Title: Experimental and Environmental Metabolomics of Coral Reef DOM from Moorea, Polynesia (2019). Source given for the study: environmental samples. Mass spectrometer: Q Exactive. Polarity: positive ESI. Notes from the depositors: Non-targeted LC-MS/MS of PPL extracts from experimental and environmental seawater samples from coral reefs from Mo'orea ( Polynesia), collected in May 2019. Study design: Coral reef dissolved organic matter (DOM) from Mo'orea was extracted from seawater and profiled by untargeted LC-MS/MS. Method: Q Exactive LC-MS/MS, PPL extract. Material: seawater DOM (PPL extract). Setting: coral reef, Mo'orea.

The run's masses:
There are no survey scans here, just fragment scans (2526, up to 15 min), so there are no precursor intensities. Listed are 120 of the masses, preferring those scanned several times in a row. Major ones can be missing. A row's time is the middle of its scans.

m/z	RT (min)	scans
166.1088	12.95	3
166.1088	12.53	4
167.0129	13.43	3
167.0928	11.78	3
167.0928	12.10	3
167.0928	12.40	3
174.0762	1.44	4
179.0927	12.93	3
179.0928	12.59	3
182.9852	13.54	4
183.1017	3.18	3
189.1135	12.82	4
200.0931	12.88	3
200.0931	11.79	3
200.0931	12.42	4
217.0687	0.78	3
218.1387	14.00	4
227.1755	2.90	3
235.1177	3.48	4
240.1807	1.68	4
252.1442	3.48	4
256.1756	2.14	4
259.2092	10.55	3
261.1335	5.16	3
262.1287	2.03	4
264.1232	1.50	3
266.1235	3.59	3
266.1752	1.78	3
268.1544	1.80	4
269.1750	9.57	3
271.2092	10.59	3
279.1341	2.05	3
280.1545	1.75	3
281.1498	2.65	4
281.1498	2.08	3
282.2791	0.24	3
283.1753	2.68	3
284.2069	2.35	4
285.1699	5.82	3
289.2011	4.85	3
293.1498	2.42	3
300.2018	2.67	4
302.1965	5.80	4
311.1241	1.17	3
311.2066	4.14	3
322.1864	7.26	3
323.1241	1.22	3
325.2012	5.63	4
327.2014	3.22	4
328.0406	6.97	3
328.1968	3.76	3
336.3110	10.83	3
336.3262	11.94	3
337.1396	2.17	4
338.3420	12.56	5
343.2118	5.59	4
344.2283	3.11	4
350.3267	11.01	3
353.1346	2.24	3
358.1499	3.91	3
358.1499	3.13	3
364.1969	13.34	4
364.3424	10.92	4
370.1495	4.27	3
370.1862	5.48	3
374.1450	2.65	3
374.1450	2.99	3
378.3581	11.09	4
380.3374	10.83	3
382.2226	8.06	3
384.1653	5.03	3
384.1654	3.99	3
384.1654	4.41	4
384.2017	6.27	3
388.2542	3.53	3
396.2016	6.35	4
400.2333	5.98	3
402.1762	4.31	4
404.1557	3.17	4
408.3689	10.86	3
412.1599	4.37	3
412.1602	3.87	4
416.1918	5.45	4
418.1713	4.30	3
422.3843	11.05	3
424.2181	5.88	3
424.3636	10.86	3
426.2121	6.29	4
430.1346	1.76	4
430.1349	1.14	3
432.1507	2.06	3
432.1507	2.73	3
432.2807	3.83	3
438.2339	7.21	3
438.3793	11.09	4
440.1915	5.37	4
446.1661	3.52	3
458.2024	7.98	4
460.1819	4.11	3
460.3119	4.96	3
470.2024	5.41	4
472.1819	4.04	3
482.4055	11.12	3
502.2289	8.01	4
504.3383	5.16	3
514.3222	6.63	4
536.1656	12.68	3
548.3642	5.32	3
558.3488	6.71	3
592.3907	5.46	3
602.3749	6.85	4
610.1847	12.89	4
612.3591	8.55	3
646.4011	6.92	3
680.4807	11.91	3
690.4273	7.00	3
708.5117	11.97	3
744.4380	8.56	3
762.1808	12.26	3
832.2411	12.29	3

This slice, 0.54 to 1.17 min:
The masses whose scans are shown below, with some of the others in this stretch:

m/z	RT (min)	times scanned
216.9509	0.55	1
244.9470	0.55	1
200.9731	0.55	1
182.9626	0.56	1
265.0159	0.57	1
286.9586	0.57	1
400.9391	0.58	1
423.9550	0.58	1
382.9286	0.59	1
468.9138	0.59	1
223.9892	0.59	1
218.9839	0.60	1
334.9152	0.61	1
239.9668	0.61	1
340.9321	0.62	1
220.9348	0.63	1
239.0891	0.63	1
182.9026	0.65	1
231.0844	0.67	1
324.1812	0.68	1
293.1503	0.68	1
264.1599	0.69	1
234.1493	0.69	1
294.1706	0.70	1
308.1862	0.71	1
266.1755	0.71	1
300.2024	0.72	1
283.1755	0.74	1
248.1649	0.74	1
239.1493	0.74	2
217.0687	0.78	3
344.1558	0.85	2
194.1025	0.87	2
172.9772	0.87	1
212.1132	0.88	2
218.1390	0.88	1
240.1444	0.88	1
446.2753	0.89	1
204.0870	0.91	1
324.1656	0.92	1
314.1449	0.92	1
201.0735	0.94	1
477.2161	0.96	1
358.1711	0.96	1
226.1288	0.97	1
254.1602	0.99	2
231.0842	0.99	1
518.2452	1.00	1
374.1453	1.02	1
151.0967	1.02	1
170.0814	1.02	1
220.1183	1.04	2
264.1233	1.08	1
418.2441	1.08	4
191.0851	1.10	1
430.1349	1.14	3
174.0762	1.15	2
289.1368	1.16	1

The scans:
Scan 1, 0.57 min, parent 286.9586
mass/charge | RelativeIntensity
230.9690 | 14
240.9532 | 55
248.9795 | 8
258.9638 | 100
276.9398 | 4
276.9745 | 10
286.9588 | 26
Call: Reads as inorganic or metal-containing ion. Confidence 0.80.

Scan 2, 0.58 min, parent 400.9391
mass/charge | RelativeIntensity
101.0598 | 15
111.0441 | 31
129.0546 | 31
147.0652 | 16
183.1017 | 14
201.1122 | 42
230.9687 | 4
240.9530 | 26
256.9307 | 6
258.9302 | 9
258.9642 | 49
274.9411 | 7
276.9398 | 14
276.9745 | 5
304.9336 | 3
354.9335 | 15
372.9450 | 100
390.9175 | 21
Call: Reads as inorganic or metal-containing ion. Confidence 0.80.

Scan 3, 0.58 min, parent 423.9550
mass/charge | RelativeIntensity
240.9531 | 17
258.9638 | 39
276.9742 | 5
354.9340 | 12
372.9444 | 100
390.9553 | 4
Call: Reads as inorganic or metal-containing ion. Confidence 0.80.

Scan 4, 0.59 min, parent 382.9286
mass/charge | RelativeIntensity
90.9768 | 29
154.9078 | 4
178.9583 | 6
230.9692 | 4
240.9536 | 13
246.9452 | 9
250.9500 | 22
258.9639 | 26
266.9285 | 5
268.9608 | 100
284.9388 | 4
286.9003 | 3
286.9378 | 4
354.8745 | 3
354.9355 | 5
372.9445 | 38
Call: Reads as inorganic or metal-containing ion. Confidence 0.80.

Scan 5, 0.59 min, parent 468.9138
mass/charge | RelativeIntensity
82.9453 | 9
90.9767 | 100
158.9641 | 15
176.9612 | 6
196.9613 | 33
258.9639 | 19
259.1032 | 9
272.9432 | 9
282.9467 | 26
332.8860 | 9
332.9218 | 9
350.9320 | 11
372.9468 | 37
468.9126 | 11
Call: Reads as inorganic or metal-containing ion. Confidence 0.80.

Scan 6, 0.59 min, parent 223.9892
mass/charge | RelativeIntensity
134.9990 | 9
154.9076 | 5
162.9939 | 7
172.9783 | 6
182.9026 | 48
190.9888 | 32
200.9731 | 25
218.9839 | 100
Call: Reads as inorganic or metal-containing ion. Confidence 0.80.

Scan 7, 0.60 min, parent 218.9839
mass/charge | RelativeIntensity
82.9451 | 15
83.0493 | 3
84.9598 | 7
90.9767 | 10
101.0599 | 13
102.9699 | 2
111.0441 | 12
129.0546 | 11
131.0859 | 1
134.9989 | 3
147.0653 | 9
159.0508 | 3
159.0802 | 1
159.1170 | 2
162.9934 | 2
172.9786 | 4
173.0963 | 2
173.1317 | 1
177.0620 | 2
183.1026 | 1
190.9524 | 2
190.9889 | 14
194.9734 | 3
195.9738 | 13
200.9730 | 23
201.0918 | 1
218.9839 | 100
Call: Reads as inorganic or metal-containing ion. A better scan would help confirm this. Confidence 0.78.

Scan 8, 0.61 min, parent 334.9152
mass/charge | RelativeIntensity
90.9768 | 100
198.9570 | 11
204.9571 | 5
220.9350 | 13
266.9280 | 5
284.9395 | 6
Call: Reads as inorganic or metal-containing ion. Confidence 0.80.

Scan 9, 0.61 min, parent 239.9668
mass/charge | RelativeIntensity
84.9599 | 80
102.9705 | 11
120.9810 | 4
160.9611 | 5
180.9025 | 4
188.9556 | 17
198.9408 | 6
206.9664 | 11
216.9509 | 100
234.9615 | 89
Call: Reads as inorganic or metal-containing ion. Confidence 0.80.

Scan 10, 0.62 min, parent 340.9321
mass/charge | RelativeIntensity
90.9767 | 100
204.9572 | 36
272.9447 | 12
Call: Reads as inorganic or metal-containing ion. Confidence 0.80.

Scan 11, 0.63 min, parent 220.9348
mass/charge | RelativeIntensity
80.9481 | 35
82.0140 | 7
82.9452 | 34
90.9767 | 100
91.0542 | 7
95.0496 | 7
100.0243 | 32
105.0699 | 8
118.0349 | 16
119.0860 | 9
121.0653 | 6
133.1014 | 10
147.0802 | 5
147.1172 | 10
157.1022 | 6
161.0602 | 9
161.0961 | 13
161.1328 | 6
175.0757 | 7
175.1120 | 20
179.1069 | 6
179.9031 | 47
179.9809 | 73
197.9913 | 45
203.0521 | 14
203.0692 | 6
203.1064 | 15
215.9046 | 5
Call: Reads as inorganic or metal-containing ion. A better scan would help confirm this. Confidence 0.78.

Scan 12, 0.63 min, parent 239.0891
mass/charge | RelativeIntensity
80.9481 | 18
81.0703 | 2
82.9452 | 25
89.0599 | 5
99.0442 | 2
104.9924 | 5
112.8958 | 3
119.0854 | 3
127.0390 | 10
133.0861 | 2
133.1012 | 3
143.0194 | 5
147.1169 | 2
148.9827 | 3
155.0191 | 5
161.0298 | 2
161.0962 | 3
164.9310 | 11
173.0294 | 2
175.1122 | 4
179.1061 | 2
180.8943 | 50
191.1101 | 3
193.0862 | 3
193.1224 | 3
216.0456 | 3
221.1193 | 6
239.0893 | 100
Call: The ion is C10H16NaO5+. A better scan would help confirm this. Some main peaks are unassigned, so the spectrum may be mixed.

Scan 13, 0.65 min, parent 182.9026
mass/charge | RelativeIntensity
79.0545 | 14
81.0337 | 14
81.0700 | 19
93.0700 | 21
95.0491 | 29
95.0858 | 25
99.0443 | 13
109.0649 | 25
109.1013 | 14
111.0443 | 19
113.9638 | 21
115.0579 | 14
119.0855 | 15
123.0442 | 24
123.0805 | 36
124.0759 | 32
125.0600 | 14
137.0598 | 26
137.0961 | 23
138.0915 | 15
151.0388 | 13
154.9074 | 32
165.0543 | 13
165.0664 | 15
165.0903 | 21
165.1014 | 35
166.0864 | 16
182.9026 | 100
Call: Reads as inorganic or metal-containing ion. A better scan would help confirm this. Confidence 0.78.

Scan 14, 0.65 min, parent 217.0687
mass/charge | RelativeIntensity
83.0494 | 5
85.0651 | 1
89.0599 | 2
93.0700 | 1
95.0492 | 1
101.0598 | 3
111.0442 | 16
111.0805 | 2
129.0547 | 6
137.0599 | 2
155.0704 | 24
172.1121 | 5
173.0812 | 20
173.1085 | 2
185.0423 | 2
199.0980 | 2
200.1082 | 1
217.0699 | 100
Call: Ion formula probably C7H14NaO6+. A better scan would help confirm this.

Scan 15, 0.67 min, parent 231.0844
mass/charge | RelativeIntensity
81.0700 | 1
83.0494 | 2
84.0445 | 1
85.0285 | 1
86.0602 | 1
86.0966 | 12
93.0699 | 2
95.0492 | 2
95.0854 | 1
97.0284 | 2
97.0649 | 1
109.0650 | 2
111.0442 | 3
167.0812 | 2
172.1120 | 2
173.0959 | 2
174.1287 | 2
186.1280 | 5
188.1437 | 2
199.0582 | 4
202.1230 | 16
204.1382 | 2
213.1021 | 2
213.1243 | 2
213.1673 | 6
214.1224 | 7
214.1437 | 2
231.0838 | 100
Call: Mass differences fit CH4O to 199.0582. Low-mass fragments fit 173.0959 C12H13O+, 167.0812 C8H11N2O2+, 97.0284 C5H5O2+, 95.0854 C7H11+, 95.0492 C6H7O+, 93.0699 C7H9+, 86.0602 C4H8NO+, 84.0445 C4H6NO+, 81.0700 C6H9+.

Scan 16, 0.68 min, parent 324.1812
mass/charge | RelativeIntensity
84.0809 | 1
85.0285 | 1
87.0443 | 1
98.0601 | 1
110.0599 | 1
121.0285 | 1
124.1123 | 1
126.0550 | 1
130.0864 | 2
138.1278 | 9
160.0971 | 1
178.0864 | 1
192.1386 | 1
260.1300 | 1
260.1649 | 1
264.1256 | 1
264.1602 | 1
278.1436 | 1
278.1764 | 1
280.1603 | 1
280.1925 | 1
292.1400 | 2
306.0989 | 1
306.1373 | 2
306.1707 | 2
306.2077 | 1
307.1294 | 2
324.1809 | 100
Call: Ion formula probably C17H26NO5+. A better scan would help confirm this. Confidence 0.77.
Candidates, with the chance of each:
  6% Tenulin, CC1CC2OC(=O)C3(C)C2C(OC3(C)O)C2(C)C(=O)C=CC12 as [M+NH4]+
  5% 17-hydroxylated guignardone A, C=C(CO)C1CCC2(C)OC3=C(CC12)C(=O)C1(O)COC3C1 as [M+NH4]+
  4% Alloxydim, C=CCON=C(CCC)C1=C(O)C(C(=O)OC)C(C)(C)CC1=O as [M+H]+
  85% other
Peaks:
  84.0809: C5H10N+
  85.0285: C4H5O2+
  87.0443: C4H7O2+
  98.0601: C5H8NO+
  110.0599: C6H8NO+
  121.0285: C7H5O2+
  124.1123: C8H14N+
  126.0550: C6H8NO2+
  130.0864: C6H12NO2+
  138.1278: C9H16N+
  160.0971: C7H14NO3+
  178.0864: C10H12NO2+
  192.1386: C12H18NO+
  260.1649: C16H22NO2+ (CH2O2 + H2O lost)
  264.1602: C15H22NO3+ (C2H4O2 lost)
  278.1764: C16H24NO3+ (CH2O2 lost)
  306.1707: C17H24NO4+ (H2O lost)
  324.1809: C17H26NO5+ precursor

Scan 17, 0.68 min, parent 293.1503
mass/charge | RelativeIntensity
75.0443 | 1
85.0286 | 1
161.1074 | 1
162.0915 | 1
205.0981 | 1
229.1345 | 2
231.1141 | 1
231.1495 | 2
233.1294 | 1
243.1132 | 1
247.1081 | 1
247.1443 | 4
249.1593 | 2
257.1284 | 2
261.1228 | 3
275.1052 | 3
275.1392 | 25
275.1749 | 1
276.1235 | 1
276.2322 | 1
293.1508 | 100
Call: [M+H]+ of C15H20N2O4; best candidate, uncertain: Epiderstatin, CC1CC(C)C(O)=NC1=CC(=O)CC1CC(=O)N=C(O)C1. Confidence 0.53.
Candidates for C15H20N2O4 [M+H]+, with the chance of each:
  53% Epiderstatin, CC1CC(C)C(O)=NC1=CC(=O)CC1CC(=O)N=C(O)C1
  3% CC1(C)CC(=N)C(=C(O)CC2CC(=O)NC(=O)C2)C(=O)C1
  44% other
Peaks:
  85.0286: C4H5O2+
  162.0915: C10H12NO+
  229.1345: C14H17N2O+ (CH2O2 + H2O lost)
  231.1495: C14H19N2O+ (CH2O3 lost)
  233.1294: C13H17N2O2+ (C2H4O2 lost)
  243.1132: C14H15N2O2+
  247.1443: C14H19N2O2+ (CH2O2 lost)
  249.1593: C14H21N2O2+ (CO2 lost)
  257.1284: C15H17N2O2+ (2 H2O lost)
  261.1228: C14H17N2O3+ (CH4O lost)
  275.1392: C15H19N2O3+ (H2O lost)
  293.1508: C15H21N2O4+ precursor

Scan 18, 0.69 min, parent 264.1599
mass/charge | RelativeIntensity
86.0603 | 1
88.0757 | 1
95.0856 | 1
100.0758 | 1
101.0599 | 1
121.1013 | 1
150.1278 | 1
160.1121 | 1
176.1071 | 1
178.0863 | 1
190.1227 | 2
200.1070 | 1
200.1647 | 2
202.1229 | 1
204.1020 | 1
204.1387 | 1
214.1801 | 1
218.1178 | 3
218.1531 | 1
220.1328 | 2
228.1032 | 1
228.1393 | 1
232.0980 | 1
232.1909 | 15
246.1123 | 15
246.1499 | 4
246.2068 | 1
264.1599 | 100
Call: The ion is C15H22NO3+.

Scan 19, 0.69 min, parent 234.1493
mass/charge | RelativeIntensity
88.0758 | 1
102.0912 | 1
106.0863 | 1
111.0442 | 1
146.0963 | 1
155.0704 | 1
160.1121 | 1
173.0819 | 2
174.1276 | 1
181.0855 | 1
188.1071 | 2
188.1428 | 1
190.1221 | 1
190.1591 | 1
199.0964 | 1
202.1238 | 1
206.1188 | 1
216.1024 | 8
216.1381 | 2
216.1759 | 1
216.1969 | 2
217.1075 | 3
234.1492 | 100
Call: The ion is C14H20NO2+.

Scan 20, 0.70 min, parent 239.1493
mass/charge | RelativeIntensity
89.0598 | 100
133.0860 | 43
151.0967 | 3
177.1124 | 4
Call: Likely pentaethylene glycol, OCCOCCOCCOCCOCCO (C10H22O6, [M+H]+). Confidence 0.90. Class: Organooxygen compounds.
Candidates for C10H22O6 [M+H]+, with the chance of each:
  90% pentaethylene glycol, OCCOCCOCCOCCOCCO
  10% other
Peaks:
  89.0598: C4H9O2+ from *CCOCCO
  133.0860: C6H13O3+ from *CCOCCOCCO

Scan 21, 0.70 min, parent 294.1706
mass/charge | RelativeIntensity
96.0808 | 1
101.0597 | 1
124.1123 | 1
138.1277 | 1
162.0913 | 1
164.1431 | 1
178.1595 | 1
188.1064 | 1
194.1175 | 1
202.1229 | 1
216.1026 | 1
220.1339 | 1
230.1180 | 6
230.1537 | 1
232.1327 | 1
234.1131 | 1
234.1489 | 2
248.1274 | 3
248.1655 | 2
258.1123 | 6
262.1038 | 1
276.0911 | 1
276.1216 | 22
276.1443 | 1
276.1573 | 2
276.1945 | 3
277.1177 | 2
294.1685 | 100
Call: Low-mass fragments fit 138.1277 C9H16N+, 124.1123 C8H14N+, 96.0808 C6H10N+.

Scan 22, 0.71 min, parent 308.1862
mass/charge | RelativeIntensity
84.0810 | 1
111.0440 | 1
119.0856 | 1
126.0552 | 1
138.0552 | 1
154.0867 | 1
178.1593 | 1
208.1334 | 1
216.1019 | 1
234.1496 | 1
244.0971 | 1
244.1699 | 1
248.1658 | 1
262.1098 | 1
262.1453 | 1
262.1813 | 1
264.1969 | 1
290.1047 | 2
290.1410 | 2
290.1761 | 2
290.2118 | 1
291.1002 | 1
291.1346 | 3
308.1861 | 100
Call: Ion formula probably C17H26NO4+. A better scan would help confirm this. Confidence 0.82.
Peaks:
  84.0810: C5H10N+
  111.0440: C6H7O2+
  119.0856: C9H11+
  126.0552: C6H8NO2+
  138.0552: C7H8NO2+
  154.0867: C8H12NO2+
  178.1593: C12H20N+
  208.1334: C12H18NO2+
  234.1496: C14H20NO2+ (C3H6O2 lost)
  244.1699: C16H22NO+ (CH2O2 + H2O lost)
  248.1658: C15H22NO2+ (C2H4O2 lost)
  262.1813: C16H24NO2+ (CH2O2 lost)
  264.1969: C16H26NO2+ (CO2 lost)
  290.1761: C17H24NO3+ (H2O lost)
  308.1861: C17H26NO4+ precursor

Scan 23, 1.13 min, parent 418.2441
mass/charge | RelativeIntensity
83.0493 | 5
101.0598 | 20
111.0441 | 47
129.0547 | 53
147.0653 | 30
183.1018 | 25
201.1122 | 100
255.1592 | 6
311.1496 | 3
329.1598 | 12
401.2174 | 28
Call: [M+NH4]+ of C20H32O8. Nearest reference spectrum (AA-BD)2 cylic, O=C1CCCCC(=O)OCCCCOC(=O)CCCCC(=O)OCCCCO1; the fit is partial, so an isomer is as likely.
Peaks:
  83.0493: C5H7O+
  101.0598: C5H9O2+
  111.0441: C6H7O2+
  129.0547: C6H9O3+
  147.0653: C6H11O4+
  183.1018: C10H15O3+
  201.1122: C10H17O4+
  255.1592: C14H23O4+
  401.2174: C20H33O8+ (NH3 lost)

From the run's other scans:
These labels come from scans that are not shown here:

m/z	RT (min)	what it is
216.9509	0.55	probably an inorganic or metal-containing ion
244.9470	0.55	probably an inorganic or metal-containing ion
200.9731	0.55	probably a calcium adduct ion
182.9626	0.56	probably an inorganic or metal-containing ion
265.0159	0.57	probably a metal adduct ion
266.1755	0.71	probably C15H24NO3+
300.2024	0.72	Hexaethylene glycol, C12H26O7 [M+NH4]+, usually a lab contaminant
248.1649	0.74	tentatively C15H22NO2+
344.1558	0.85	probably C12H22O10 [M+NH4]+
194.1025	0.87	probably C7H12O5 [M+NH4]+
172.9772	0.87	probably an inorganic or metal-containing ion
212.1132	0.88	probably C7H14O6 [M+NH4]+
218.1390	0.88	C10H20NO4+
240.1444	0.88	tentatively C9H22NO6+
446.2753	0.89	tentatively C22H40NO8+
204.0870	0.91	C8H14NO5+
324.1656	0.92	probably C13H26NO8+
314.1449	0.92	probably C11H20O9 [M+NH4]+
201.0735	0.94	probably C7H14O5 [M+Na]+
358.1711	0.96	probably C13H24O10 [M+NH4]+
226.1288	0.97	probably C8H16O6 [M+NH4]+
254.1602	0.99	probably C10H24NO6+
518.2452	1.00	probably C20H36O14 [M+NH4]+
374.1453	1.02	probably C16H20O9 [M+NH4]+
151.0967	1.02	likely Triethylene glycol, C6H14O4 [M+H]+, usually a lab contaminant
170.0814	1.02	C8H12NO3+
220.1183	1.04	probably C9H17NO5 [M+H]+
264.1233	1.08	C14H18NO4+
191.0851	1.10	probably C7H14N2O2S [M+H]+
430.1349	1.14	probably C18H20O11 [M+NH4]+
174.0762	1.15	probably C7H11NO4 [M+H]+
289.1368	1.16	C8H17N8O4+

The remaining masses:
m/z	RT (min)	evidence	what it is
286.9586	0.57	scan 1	probably an inorganic or metal-containing ion
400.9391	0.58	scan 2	probably an inorganic or metal-containing ion
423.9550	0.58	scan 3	probably an inorganic or metal-containing ion
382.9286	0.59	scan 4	probably an inorganic or metal-containing ion
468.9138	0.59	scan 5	probably an inorganic or metal-containing ion
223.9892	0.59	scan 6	probably an inorganic or metal-containing ion
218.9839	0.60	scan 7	probably an inorganic or metal-containing ion
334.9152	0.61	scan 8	probably an inorganic or metal-containing ion
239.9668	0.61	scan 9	probably an inorganic or metal-containing ion
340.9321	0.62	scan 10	probably an inorganic or metal-containing ion
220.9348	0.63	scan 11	probably an inorganic or metal-containing ion
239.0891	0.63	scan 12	probably C10H16NaO5+ (the spectrum may be mixed)
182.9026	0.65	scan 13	probably an inorganic or metal-containing ion
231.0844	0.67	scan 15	no label
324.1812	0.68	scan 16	tentatively C17H26NO5+
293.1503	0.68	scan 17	tentatively Epiderstatin, C15H20N2O4 [M+H]+
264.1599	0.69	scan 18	probably C15H22NO3+
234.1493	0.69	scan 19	probably C14H20NO2+
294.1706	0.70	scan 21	no label
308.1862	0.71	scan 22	tentatively C17H26NO4+
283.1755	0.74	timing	probably [M+H]+ of the molecule that gives 300.2024 (Hexaethylene glycol), usually a lab contaminant
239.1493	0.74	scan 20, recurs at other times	likely pentaethylene glycol, C10H22O6 [M+H]+, usually a lab contaminant (perhaps background, or a peak's tail)
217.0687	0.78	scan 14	tentatively C7H14NaO6+
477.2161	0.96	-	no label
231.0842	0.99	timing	probably [M+Na]+ of the molecule that gives 226.1288 (C8H16O6)
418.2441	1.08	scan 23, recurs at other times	tentatively (AA-BD)2 cylic or an isomer, C20H32O8 [M+NH4]+, usually a lab contaminant (perhaps background, or a peak's tail)

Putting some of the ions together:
- At 0.72 min, 2 masses probably come from one molecule, Hexaethylene glycol (C12H26O7), usually a lab contaminant: 300.2024 [M+NH4]+ and 283.1755 [M+H]+.
- At 0.97 min, 2 masses probably come from one molecule, C8H16O6: 226.1288 [M+NH4]+ and 231.0842 [M+Na]+.